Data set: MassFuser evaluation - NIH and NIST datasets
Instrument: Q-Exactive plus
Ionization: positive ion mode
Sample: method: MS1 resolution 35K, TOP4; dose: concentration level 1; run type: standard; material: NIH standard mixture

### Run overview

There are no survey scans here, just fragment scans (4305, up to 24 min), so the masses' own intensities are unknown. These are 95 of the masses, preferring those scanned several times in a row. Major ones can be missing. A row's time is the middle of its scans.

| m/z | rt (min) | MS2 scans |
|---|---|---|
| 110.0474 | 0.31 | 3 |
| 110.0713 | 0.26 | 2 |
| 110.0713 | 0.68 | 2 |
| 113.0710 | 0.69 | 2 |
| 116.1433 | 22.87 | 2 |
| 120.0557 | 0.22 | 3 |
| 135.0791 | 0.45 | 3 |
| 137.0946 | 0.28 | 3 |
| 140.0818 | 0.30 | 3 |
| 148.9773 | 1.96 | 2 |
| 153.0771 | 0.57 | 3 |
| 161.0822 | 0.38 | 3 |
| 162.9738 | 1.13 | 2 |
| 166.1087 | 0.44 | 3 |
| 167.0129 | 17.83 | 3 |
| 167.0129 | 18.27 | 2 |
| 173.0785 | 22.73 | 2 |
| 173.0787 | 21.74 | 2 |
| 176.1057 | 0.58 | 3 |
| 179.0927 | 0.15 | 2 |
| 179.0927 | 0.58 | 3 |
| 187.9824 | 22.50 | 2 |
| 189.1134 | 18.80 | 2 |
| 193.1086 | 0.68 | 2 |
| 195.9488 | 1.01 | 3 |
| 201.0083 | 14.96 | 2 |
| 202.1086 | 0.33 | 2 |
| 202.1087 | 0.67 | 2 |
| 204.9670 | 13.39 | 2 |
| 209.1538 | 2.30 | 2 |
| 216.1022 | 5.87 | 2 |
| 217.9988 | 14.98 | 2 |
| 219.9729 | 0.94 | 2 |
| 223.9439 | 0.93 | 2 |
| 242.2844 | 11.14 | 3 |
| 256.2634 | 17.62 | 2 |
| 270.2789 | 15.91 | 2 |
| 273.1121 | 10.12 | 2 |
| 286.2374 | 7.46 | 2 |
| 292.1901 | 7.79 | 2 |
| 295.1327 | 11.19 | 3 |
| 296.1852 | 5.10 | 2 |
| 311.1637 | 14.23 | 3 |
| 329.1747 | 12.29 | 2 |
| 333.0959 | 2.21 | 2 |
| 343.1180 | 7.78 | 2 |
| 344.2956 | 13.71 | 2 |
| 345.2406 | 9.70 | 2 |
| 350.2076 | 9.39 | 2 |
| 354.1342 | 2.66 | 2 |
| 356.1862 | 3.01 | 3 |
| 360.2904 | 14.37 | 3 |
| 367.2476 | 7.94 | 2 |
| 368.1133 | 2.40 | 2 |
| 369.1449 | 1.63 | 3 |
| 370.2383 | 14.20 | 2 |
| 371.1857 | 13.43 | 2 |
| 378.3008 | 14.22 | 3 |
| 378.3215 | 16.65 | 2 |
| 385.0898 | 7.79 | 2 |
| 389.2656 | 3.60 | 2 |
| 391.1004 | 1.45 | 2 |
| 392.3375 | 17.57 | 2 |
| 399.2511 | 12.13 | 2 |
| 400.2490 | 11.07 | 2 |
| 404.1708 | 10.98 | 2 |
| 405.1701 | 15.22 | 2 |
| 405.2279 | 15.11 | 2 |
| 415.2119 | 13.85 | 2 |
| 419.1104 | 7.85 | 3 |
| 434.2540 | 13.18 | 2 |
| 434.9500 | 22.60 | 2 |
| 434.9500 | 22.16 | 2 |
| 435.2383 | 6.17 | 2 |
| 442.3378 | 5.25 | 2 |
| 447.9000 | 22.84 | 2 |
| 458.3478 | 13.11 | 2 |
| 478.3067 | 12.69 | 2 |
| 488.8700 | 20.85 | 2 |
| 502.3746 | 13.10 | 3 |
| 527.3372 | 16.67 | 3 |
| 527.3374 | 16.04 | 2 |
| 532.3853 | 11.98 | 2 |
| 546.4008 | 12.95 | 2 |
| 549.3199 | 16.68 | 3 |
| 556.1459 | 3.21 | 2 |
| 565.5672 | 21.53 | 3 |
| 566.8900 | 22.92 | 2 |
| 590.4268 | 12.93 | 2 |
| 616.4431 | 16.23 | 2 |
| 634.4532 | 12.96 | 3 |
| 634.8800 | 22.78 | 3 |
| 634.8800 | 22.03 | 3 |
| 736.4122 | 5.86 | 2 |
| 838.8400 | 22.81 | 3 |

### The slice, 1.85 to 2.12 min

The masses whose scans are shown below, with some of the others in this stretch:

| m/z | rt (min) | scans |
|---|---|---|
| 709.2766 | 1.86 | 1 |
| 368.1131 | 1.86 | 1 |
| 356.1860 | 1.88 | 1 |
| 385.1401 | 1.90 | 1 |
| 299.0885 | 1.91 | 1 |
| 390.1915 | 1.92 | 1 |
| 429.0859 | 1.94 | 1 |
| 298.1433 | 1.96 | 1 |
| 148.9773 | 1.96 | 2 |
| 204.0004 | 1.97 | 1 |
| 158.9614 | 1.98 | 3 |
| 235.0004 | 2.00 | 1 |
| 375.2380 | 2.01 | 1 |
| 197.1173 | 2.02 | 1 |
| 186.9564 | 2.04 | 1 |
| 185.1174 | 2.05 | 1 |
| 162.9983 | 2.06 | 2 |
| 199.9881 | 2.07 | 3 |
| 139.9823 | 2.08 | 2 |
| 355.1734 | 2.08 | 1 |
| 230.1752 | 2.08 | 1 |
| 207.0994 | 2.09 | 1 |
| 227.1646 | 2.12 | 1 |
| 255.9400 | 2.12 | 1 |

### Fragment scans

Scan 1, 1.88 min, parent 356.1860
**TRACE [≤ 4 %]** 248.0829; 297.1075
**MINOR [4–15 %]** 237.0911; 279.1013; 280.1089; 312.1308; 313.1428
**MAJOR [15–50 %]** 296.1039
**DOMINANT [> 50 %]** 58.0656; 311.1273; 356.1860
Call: Likely formula C21H26NO4 ([M]+, ion C21H26NO4+). Likely class: Aporphines.
Peak assignments: 58.0656 C3H8N+; 237.0911 C16H13O2+; 279.1013 C18H15O3+; 280.1089 C18H16O3+•; 296.1039 C18H16O4+•; 311.1273 C19H19O4+ (C2H7N lost); 313.1428 C19H21O4+ (C2H5N lost); 356.1860 C21H26NO4+ precursor
Ranked candidates for C21H26NO4 [M]+: Xanthoplanine, COc1cc2c(cc1O)CC1c3c(cc(OC)c(OC)c3-2)CC[N+]1(C)C (0.21); Menisperine, COc1ccc2c(c1O)-c1c(OC)c(OC)cc3c1C(C2)[N+](C)(C)CC3 (0.16); COc1cc2c(cc1OC)-c1c(O)c(OC)cc3c1C(C2)[N+](C)(C)CC3 (0.06); N-Methylcorydine, COc1cc2c3c(c1O)-c1c(ccc(OC)c1OC)CC3[N+](C)(C)CC2 (0.06); COc1ccc2c(c1O)-c1c(OC)c(OC)cc3c1C(C2)C[N+](C)(C)C3 (0.03); not listed (0.48)

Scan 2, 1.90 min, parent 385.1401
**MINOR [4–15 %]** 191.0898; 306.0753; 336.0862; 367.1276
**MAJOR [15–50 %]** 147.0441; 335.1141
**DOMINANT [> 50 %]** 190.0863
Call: The ion is C20H21N2O6+. Likely class: Tetrahydroisoquinolines.
Peak assignments: 147.0441 C9H7O2+; 190.0863 C11H12NO2+; 306.0753 C18H12NO4+; 336.0862 C19H14NO5+
Ranked candidates for C20H17NO6 [M+NH4]+: Bicuculline, CN1CCc2cc3c(cc2C1C1OC(=O)c2c1ccc1c2OCO1)OCO3 (0.24); not listed (0.76)

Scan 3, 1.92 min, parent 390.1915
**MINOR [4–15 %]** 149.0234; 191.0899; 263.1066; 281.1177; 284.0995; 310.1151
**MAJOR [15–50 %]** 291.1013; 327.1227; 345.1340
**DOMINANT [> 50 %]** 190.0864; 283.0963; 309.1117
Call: Ion formula probably C21H28NO6+.
Peak assignments: 149.0234 C8H5O3+; 190.0864 C11H12NO2+; 263.1066 C18H15O2+; 281.1177 C18H17O3+; 291.1013 C19H15O3+; 309.1117 C19H17O4+; 327.1227 C19H19O5+; 345.1340 C19H21O6+ (C2H7N lost)

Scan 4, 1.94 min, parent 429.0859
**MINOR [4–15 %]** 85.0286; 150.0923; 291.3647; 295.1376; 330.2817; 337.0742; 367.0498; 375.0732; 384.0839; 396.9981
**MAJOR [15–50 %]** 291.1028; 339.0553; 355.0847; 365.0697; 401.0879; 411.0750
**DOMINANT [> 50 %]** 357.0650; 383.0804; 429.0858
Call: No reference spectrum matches. No formula scored well. Mass differences fit H2O to 411.0750, CH2O2 to 383.0804, CH2O2 + H2O to 365.0697, C2H2O3 to 355.0847. By mass alone: 85.0286 C4H5O2+.

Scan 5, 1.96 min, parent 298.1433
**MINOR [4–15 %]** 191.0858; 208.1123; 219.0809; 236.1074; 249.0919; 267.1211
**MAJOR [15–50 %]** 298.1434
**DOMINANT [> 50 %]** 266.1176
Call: Tentatively Erythraline, COC1C=CC2=CCN3CCc4cc5c(cc4C23C1)OCO5 (C18H19NO3, [M+H]+).
Peak assignments: 191.0858 C15H11+; 208.1123 C15H14N+ (C3H6O3 lost); 219.0809 C16H11O+; 236.1074 C16H14NO+ (C2H6O2 lost); 249.0919 C17H13O2+; 266.1176 C17H16NO2+ (CH4O lost); 298.1434 C18H20NO3+ precursor
Ranked candidates for C18H19NO3 [M+H]+: Erythraline, COC1C=CC2=CCN3CCc4cc5c(cc4C23C1)OCO5 (0.65); not listed (0.35)

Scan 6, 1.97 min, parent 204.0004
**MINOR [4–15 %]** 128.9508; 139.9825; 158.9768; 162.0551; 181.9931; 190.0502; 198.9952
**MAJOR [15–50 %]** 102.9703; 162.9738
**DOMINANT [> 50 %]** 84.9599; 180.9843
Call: Likely inorganic or metal-containing ion.

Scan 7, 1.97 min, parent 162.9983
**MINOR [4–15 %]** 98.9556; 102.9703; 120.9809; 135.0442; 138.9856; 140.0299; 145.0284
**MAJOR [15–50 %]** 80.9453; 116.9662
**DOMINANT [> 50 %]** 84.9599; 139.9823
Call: Likely inorganic or metal-containing ion. A better scan would help confirm this.

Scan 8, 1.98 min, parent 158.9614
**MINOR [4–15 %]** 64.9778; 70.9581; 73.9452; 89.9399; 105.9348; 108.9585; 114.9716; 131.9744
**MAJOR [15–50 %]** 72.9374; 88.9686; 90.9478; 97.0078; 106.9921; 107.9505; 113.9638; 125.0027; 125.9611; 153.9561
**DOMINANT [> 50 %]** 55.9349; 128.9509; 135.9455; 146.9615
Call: Likely salt cluster ion.

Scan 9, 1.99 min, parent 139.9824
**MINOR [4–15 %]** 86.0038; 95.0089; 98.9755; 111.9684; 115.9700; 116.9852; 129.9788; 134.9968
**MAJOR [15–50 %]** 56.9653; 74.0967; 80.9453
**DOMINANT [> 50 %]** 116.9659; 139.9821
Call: Likely inorganic or metal-containing ion.

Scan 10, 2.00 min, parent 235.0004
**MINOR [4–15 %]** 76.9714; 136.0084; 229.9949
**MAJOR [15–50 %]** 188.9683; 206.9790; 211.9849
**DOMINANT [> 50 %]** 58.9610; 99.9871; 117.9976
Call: Likely inorganic or metal-containing ion.

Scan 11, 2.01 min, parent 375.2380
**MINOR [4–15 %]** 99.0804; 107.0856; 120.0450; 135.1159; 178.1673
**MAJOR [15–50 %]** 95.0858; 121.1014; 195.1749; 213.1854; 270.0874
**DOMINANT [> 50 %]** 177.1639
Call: Tentatively Tsangane L 3-glucoside, CC1=C(CCC(C)O)C(C)(C)CC(OC2OC(CO)C(O)C(O)C2O)C1 or a related isomer (C19H34O7, [M+H]+). Likely class: Prenol lipids.
Peak assignments: 95.0858 C7H11+; 99.0804 C6H11O+; 107.0856 C8H11+; 121.1014 C9H13+; 177.1639 C13H21+; 195.1749 C13H23O+; 213.1854 C13H25O2+
Ranked candidates for C19H34O7 [M+H]+: Tsangane L 3-glucoside, CC1=C(CCC(C)O)C(C)(C)CC(OC2OC(CO)C(O)C(O)C2O)C1 (0.33); CC1=C(CCC(C)OC2OC(CO)C(O)C(O)C2O)C(C)(C)CC(O)C1 (0.12); not listed (0.55)

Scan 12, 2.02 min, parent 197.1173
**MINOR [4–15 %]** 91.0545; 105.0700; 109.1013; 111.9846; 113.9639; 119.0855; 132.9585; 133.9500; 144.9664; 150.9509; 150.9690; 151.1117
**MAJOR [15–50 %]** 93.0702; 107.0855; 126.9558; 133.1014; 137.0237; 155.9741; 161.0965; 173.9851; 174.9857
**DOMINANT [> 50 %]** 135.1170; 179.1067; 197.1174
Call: Level 3: C11H16O3 | [M+H]+ | Loliolide or isomer | CC1(C)CC(O)CC2(C)OC(=O)C=C12. (Organoheterocyclic compounds / Benzofurans).
Peak assignments: 91.0545 C7H7+; 93.0702 C7H9+; 105.0700 C8H9+ (C3H8O3 lost); 107.0855 C8H11+ (C3H6O3 lost); 109.1013 C8H13+ (C3H4O3 lost); 119.0855 C9H11+ (C2H6O3 lost); 133.1014 C10H13+ (CH2O2 + H2O lost); 135.1170 C10H15+ (CH2O3 lost); 151.1117 C10H15O+ (CH2O2 lost); 161.0965 C11H13O+ (2 H2O lost); 179.1067 C11H15O2+ (H2O lost); 197.1174 C11H17O3+ precursor

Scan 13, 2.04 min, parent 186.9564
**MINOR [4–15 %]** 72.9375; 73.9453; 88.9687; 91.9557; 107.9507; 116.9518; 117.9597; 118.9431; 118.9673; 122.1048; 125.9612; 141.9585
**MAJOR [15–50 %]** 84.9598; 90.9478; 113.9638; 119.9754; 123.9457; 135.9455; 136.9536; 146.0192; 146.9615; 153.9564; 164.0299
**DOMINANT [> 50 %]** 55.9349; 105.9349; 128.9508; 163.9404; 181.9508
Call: Likely inorganic or metal-containing ion.

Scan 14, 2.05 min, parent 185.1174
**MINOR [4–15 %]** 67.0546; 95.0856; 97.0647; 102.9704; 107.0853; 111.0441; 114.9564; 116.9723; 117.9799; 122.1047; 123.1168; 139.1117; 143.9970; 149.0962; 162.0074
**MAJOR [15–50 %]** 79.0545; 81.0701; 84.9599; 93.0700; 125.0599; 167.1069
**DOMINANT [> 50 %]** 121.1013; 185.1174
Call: Likely formula C10H16O3 ([M+H]+, ion C10H17O3+).
Peak assignments: 67.0546 C5H7+; 79.0545 C6H7+; 81.0701 C6H9+; 93.0700 C7H9+ (C3H8O3 lost); 95.0856 C7H11+ (C3H6O3 lost); 97.0647 C6H9O+ (C4H8O2 lost); 107.0853 C8H11+ (C2H6O3 lost); 111.0441 C6H7O2+ (C4H10O lost); 121.1013 C9H13+ (CH2O2 + H2O lost); 123.1168 C9H15+ (CH2O3 lost); 125.0599 C7H9O2+ (C3H8O lost); 139.1117 C9H15O+ (CH2O2 lost); 149.0962 C10H13O+ (2 H2O lost); 167.1069 C10H15O2+ (H2O lost); 185.1174 C10H17O3+ precursor

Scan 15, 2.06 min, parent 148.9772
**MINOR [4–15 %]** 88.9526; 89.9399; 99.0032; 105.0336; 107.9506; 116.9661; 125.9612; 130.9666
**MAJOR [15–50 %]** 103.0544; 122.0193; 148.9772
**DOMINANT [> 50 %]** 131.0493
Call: Likely inorganic or metal-containing ion. A better scan would help confirm this.

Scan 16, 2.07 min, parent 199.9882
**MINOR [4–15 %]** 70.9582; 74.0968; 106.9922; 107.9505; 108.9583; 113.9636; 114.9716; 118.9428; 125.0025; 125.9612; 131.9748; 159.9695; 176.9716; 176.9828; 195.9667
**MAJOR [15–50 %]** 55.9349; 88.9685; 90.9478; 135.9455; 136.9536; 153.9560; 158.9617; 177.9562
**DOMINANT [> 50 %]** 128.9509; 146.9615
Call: Likely inorganic or metal-containing ion.

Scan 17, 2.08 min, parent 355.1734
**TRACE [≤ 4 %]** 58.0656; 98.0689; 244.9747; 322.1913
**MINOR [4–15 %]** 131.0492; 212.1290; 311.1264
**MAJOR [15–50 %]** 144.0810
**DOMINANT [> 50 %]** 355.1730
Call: Ion formula probably C16H28NaO7+. Another ion of the same compound would help confirm this.

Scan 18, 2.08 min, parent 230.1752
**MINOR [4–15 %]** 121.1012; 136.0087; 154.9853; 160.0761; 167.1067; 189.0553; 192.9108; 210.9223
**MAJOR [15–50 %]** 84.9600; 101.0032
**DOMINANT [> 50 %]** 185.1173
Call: Likely formula C12H20O3 ([M+NH4]+, ion C12H24NO3+).
Peak assignments: 121.1012 C9H13+; 167.1067 C10H15O2+; 185.1173 C10H17O3+ (C2H7N lost)

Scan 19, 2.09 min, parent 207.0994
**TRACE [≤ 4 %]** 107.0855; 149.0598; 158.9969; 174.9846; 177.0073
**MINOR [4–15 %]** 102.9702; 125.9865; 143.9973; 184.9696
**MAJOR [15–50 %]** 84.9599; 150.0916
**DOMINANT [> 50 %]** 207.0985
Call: Appears at about the same time as scan 14, and the two masses fit one molecule, C10H16O3, as [M+H]+ there and [M+Na]+ here. So this ion is probably C10H16NaO3+.

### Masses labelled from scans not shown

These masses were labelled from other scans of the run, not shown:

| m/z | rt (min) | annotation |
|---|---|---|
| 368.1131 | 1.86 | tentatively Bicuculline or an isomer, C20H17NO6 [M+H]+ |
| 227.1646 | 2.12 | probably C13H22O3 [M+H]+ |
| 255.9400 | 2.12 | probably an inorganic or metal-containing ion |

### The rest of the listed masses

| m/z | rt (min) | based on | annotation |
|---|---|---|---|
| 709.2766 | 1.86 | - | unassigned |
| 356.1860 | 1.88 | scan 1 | probably C21H26NO4 [M]+ |
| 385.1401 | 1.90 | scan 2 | C20H21N2O6+ |
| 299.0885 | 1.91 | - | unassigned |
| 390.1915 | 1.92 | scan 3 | tentatively C21H28NO6+ |
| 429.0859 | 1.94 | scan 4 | unassigned |
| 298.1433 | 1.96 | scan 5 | tentatively Erythraline, C18H19NO3 [M+H]+ |
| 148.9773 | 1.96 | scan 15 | probably an inorganic or metal-containing ion |
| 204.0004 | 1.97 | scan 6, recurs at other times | probably an inorganic or metal-containing ion (perhaps background, or a peak's tail) |
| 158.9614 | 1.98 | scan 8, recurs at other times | probably a salt cluster ion (perhaps background, or a peak's tail) |
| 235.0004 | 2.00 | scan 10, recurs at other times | probably an inorganic or metal-containing ion (perhaps background, or a peak's tail) |
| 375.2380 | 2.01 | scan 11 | tentatively Tsangane L 3-glucoside or an isomer, C19H34O7 [M+H]+ |
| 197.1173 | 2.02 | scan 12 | tentatively Loliolide or an isomer, C11H16O3 [M+H]+ |
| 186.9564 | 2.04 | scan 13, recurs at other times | probably an inorganic or metal-containing ion (perhaps background, or a peak's tail) |
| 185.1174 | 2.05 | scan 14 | probably C10H16O3 [M+H]+ |
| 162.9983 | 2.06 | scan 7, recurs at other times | probably an inorganic or metal-containing ion (perhaps background, or a peak's tail) |
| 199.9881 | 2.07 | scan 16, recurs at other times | probably an inorganic or metal-containing ion (perhaps background, or a peak's tail) |
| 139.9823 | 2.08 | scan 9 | probably an inorganic or metal-containing ion |
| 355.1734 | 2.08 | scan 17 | tentatively C16H28NaO7+ |
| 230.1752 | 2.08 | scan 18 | probably C12H20O3 [M+NH4]+ |
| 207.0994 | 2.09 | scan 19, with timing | probably [M+Na]+ of the molecule that gives 185.1174 (C10H16O3) |

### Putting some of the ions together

- At 2.05 min, 2 masses probably come from one molecule, C10H16O3: 185.1174 [M+H]+ and 207.0994 [M+Na]+.